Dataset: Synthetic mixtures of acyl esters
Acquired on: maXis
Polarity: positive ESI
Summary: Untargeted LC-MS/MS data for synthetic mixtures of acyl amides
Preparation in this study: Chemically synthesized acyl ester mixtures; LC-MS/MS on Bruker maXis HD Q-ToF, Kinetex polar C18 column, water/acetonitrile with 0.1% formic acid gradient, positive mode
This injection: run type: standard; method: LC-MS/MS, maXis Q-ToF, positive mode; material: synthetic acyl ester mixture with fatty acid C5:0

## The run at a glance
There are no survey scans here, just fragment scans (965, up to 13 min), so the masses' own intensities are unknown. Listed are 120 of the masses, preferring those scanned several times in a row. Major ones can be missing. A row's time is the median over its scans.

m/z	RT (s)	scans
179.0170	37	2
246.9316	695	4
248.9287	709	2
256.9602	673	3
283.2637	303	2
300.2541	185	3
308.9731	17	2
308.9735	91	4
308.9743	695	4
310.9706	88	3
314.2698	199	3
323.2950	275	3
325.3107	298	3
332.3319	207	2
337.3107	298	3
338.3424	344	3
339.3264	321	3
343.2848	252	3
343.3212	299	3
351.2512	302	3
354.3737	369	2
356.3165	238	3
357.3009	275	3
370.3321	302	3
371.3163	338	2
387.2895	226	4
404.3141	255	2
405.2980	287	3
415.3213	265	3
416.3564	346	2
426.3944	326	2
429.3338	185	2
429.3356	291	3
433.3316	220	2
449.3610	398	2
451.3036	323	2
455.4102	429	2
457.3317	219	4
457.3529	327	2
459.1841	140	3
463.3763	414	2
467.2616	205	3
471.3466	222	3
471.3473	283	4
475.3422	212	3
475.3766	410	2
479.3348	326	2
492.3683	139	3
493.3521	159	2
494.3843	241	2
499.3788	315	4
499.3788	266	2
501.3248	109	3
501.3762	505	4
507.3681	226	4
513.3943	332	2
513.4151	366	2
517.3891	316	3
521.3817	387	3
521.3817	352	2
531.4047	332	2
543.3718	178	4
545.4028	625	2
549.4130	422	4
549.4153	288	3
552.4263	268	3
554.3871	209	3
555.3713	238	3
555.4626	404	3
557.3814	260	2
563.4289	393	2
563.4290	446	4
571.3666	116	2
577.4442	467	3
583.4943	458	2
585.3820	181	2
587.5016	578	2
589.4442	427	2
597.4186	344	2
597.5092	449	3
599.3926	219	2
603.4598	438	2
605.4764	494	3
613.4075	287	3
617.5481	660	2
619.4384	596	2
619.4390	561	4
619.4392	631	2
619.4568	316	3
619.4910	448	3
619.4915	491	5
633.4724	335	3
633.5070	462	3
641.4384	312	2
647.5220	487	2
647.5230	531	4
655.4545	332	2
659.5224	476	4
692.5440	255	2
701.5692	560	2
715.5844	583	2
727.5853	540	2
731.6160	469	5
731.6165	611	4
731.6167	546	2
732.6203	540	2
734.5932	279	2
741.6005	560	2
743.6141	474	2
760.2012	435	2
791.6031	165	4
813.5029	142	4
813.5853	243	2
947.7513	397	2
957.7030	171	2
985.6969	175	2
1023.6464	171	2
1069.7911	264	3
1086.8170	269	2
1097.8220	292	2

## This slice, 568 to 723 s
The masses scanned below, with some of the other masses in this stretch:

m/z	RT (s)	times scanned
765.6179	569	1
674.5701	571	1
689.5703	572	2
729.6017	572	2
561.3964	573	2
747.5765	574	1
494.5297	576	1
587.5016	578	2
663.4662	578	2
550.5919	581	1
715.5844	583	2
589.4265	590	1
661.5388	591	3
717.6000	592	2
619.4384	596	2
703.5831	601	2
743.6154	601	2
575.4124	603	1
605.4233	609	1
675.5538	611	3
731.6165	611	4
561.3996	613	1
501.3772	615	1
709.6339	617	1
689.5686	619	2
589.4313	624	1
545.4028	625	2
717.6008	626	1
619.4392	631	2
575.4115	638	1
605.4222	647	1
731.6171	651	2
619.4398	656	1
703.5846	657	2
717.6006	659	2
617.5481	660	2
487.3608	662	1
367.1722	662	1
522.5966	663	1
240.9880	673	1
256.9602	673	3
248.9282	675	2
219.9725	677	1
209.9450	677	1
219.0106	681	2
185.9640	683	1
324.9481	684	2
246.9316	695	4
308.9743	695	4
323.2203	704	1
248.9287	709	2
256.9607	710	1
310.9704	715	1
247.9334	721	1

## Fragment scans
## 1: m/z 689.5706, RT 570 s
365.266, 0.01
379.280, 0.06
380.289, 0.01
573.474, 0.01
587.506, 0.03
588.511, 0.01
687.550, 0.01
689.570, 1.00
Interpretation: Tentative composition C41H78NaO6+.

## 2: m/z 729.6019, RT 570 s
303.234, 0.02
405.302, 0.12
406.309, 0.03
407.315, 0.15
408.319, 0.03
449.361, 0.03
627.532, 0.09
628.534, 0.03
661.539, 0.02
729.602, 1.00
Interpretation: Likely formula C44H82O6 ([M+Na]+, ion C44H82NaO6+). This scan alone may not settle the call.

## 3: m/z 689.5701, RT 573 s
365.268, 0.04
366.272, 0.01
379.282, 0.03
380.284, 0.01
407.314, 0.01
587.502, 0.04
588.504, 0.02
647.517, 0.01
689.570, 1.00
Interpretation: Tentative composition C41H78NaO6+.

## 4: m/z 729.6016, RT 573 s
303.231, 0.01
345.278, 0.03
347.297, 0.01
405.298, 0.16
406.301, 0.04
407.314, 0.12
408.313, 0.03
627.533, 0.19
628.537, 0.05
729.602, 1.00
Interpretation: Likely formula C44H82O6 ([M+Na]+, ion C44H82NaO6+). This scan alone may not settle the call.

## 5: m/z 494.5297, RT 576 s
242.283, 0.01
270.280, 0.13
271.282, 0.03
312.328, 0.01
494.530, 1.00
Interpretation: Likely formula C33H67NO ([M+H]+, ion C33H68NO+).
Ranked candidates for C33H67NO [M+H]+: 18% CCCCCCCCCCCCCCCCNC(=O)CCCCCCCCCCCCCCCC (in silico) | 82% none of these

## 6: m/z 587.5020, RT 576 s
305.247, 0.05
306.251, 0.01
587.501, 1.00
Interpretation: Tentative composition C36H68NaO4+.

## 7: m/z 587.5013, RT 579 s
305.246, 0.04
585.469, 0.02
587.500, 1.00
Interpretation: Composition C36H68NaO4+; not identified further. This scan alone may not settle the call.

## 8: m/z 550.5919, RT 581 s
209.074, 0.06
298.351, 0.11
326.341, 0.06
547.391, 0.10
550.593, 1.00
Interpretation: Tentative composition C37H76NO+.

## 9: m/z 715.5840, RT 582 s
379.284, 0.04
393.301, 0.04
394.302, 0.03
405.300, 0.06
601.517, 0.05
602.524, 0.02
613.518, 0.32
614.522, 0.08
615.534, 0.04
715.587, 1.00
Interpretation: Tentative composition C43H80NaO6+.

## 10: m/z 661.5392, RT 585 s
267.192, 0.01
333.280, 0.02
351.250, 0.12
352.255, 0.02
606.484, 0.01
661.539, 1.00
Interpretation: Tentative composition C39H74NaO6+.

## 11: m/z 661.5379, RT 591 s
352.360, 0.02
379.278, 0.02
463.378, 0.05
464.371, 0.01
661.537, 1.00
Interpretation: Composition C39H74NaO6+; not identified further. This scan alone may not settle the call.

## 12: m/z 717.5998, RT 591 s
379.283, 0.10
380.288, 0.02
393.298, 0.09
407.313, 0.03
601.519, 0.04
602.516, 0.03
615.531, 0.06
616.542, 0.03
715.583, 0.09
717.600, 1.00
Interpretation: Likely formula C43H82O6 ([M+Na]+, ion C43H82NaO6+). Class: Glycerolipids. This scan alone may not settle the call.

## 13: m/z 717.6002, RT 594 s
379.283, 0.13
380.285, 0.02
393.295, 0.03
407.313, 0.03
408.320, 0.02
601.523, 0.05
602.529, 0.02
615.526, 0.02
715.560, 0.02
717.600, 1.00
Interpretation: Likely formula C43H82O6 ([M+Na]+, ion C43H82NaO6+). Class: Glycerolipids. This scan alone may not settle the call.

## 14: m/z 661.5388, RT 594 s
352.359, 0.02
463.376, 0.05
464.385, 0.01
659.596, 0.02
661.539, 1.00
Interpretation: Tentative composition C41H73O6+.

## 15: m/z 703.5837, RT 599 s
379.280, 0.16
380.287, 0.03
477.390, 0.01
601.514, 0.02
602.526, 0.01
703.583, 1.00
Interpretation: Tentative composition C42H80NaO6+. This scan alone may not settle the call.
Ranked candidates for C42H80O6 [M+Na]+: 12% 2,2-bis(dodecanoyloxymethyl)butyl dodecanoate, CCCCCCCCCCCC(=O)OCC(CC)(COC(=O)CCCCCCCCCCC)COC(=O)CCCCCCCCCCC | 88% none of these

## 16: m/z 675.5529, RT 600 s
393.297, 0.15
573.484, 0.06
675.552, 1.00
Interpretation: Tentative composition C40H76NaO6+. This scan alone may not settle the call.

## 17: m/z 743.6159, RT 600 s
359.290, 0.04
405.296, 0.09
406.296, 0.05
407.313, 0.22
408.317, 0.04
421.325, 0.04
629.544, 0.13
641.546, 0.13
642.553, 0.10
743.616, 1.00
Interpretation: Tentative composition C47H83O6+. This scan alone may not settle the call.

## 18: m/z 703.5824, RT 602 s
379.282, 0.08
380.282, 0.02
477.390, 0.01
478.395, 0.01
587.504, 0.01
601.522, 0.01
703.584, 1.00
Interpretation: Tentative composition C42H80NaO6+.

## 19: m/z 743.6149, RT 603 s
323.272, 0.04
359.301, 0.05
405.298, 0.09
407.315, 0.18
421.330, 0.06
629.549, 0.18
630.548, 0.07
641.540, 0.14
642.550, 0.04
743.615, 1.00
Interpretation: Tentative composition C47H83O6+. This scan alone may not settle the call.
Ranked candidates for C47H82O6 [M+H]+: 17% CCCCCCCCCCCCCCCC(=O)OCC(COC(=O)CCCCCCCCCCCCCCC)OCc1ccc(C(=O)C(C)(C)C)cc1 | 9% CCCCCCCCCCCCCCCC(=O)OCC(COCc1ccc(C(=O)C(C)(C)C)cc1)OC(=O)CCCCCCCCCCCCCCC | 74% none of these

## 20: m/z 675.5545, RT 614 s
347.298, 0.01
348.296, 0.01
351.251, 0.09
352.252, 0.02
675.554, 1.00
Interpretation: Tentative composition C40H76NaO6+. This scan alone may not settle the call.

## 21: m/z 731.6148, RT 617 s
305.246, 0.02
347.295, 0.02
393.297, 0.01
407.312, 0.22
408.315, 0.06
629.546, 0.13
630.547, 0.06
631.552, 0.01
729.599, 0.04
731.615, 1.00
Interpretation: Tentative composition C44H84NaO6+. This scan alone may not settle the call.

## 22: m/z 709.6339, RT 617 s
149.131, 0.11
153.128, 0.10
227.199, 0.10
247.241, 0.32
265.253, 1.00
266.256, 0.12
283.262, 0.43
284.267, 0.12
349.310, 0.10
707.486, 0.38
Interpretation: Composition C44H85O6+; not identified further. Class: Fatty Acyls.

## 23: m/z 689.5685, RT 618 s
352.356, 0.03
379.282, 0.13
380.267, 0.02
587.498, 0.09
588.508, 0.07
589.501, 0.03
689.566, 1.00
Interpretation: Tentative composition C41H78NaO6+.

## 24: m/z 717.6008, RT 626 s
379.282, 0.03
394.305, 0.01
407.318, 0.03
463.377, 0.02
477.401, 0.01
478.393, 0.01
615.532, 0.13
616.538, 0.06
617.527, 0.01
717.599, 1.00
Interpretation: Tentative composition C43H82NaO6+.

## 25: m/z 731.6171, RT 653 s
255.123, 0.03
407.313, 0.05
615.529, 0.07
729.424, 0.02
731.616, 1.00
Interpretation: Tentative composition C44H84NaO6+.

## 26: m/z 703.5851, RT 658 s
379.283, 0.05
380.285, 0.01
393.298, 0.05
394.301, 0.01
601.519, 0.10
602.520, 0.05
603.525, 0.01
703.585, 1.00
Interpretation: Likely formula C42H80O6 ([M+Na]+, ion C42H80NaO6+). This scan alone may not settle the call.
Ranked candidates for C42H80O6 [M+Na]+: 13% 2,2-bis(dodecanoyloxymethyl)butyl dodecanoate, CCCCCCCCCCCC(=O)OCC(CC)(COC(=O)CCCCCCCCCCC)COC(=O)CCCCCCCCCCC | 87% none of these

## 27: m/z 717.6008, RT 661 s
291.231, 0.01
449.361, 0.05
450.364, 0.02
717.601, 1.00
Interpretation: Likely formula C43H82O6 ([M+Na]+, ion C43H82NaO6+). Class: Glycerolipids. This scan alone may not settle the call.

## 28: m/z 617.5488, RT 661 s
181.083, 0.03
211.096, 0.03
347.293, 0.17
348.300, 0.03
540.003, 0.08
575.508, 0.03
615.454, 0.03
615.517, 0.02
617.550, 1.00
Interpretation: Tentative composition C38H74NaO4+. This scan alone may not settle the call.

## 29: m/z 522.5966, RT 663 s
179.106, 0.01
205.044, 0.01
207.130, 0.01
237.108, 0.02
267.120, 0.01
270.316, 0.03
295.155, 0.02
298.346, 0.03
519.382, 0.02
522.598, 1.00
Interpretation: Composition C36H76N+; not identified further.

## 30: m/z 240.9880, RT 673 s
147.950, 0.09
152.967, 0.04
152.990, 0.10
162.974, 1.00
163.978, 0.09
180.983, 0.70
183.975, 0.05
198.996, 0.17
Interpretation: Reads as inorganic or metal-containing ion.

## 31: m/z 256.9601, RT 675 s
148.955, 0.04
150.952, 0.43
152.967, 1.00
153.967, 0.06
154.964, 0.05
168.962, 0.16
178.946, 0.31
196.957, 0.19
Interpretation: Reads as inorganic or metal-containing ion.

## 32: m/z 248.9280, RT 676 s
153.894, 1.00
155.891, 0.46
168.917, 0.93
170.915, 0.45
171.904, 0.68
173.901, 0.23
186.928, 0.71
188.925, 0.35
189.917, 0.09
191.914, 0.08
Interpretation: Reads as inorganic or metal-containing ion.

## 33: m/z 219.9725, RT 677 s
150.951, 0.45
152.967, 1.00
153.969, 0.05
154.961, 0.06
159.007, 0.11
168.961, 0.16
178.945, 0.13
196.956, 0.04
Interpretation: Reads as inorganic or metal-containing ion.

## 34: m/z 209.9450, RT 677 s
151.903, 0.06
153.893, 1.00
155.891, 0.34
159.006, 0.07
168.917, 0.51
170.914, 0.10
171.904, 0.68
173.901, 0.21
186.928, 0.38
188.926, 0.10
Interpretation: Reads as inorganic or metal-containing ion.

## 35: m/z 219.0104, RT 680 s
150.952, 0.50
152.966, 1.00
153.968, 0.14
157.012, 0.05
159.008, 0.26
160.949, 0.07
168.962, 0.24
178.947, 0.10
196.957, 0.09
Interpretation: Reads as inorganic or metal-containing ion.

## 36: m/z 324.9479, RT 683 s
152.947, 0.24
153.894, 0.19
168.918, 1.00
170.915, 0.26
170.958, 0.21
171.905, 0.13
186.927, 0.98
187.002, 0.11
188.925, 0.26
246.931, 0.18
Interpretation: Reads as inorganic or metal-containing ion.

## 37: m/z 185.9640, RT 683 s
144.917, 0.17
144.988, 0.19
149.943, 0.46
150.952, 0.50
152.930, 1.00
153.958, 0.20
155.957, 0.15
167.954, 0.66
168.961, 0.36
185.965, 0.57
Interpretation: Reads as inorganic or metal-containing ion.

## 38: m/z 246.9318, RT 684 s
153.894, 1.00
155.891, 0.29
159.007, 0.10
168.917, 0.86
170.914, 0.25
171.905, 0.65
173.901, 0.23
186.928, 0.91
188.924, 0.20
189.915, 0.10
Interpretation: Reads as inorganic or metal-containing ion.

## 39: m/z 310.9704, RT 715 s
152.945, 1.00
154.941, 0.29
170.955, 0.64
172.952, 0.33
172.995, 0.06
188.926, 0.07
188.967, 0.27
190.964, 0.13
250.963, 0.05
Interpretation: Reads as inorganic or metal-containing ion.

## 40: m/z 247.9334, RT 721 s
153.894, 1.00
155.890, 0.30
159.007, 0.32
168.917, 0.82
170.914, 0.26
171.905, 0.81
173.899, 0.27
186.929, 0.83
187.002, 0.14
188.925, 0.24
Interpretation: Reads as inorganic or metal-containing ion.

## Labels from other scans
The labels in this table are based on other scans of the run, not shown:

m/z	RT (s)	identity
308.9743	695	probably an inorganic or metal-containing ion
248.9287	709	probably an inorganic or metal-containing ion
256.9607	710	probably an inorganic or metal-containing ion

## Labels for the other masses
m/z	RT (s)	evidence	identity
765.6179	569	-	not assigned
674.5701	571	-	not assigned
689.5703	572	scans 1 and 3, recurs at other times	tentatively C41H78NaO6+ (perhaps background, or a peak's tail)
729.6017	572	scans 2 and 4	probably C44H82O6 [M+Na]+
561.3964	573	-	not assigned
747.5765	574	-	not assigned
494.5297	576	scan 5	probably C33H67NO [M+H]+
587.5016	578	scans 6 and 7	tentatively C36H68NaO4+
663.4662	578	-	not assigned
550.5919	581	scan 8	tentatively C37H76NO+
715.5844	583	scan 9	tentatively C43H80NaO6+
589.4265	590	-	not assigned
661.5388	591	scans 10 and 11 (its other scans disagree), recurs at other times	tentatively C39H74NaO6+ (perhaps background, or a peak's tail)
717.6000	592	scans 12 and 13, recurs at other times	probably C43H82O6 [M+Na]+ (perhaps background, or a peak's tail)
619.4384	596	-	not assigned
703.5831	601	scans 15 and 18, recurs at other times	tentatively C42H80NaO6+ (perhaps background, or a peak's tail)
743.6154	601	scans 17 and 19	tentatively C47H83O6+
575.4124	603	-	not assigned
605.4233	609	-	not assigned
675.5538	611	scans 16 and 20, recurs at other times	tentatively C40H76NaO6+ (perhaps background, or a peak's tail)
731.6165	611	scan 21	tentatively C44H84NaO6+
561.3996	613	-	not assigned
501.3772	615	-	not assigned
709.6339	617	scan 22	C44H85O6+
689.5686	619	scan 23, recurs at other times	tentatively C41H78NaO6+ (perhaps background, or a peak's tail)
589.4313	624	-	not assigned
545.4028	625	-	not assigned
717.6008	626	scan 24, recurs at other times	tentatively C43H82NaO6+ (perhaps background, or a peak's tail)
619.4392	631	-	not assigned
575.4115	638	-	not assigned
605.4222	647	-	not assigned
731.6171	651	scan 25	tentatively C44H84NaO6+
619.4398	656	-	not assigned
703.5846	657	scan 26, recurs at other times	probably C42H80O6 [M+Na]+ (perhaps background, or a peak's tail)
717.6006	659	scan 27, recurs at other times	probably C43H82O6 [M+Na]+ (perhaps background, or a peak's tail)
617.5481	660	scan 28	tentatively C38H74NaO4+
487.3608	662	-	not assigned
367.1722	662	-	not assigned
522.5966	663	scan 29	probably C36H76N+
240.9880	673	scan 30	probably an inorganic or metal-containing ion
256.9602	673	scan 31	probably an inorganic or metal-containing ion
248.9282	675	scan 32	probably an inorganic or metal-containing ion
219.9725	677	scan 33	probably an inorganic or metal-containing ion
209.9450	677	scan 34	probably an inorganic or metal-containing ion
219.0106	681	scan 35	probably an inorganic or metal-containing ion
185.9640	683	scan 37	probably an inorganic or metal-containing ion
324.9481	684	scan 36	probably an inorganic or metal-containing ion
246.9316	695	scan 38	probably an inorganic or metal-containing ion
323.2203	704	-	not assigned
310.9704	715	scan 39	probably an inorganic or metal-containing ion
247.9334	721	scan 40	probably an inorganic or metal-containing ion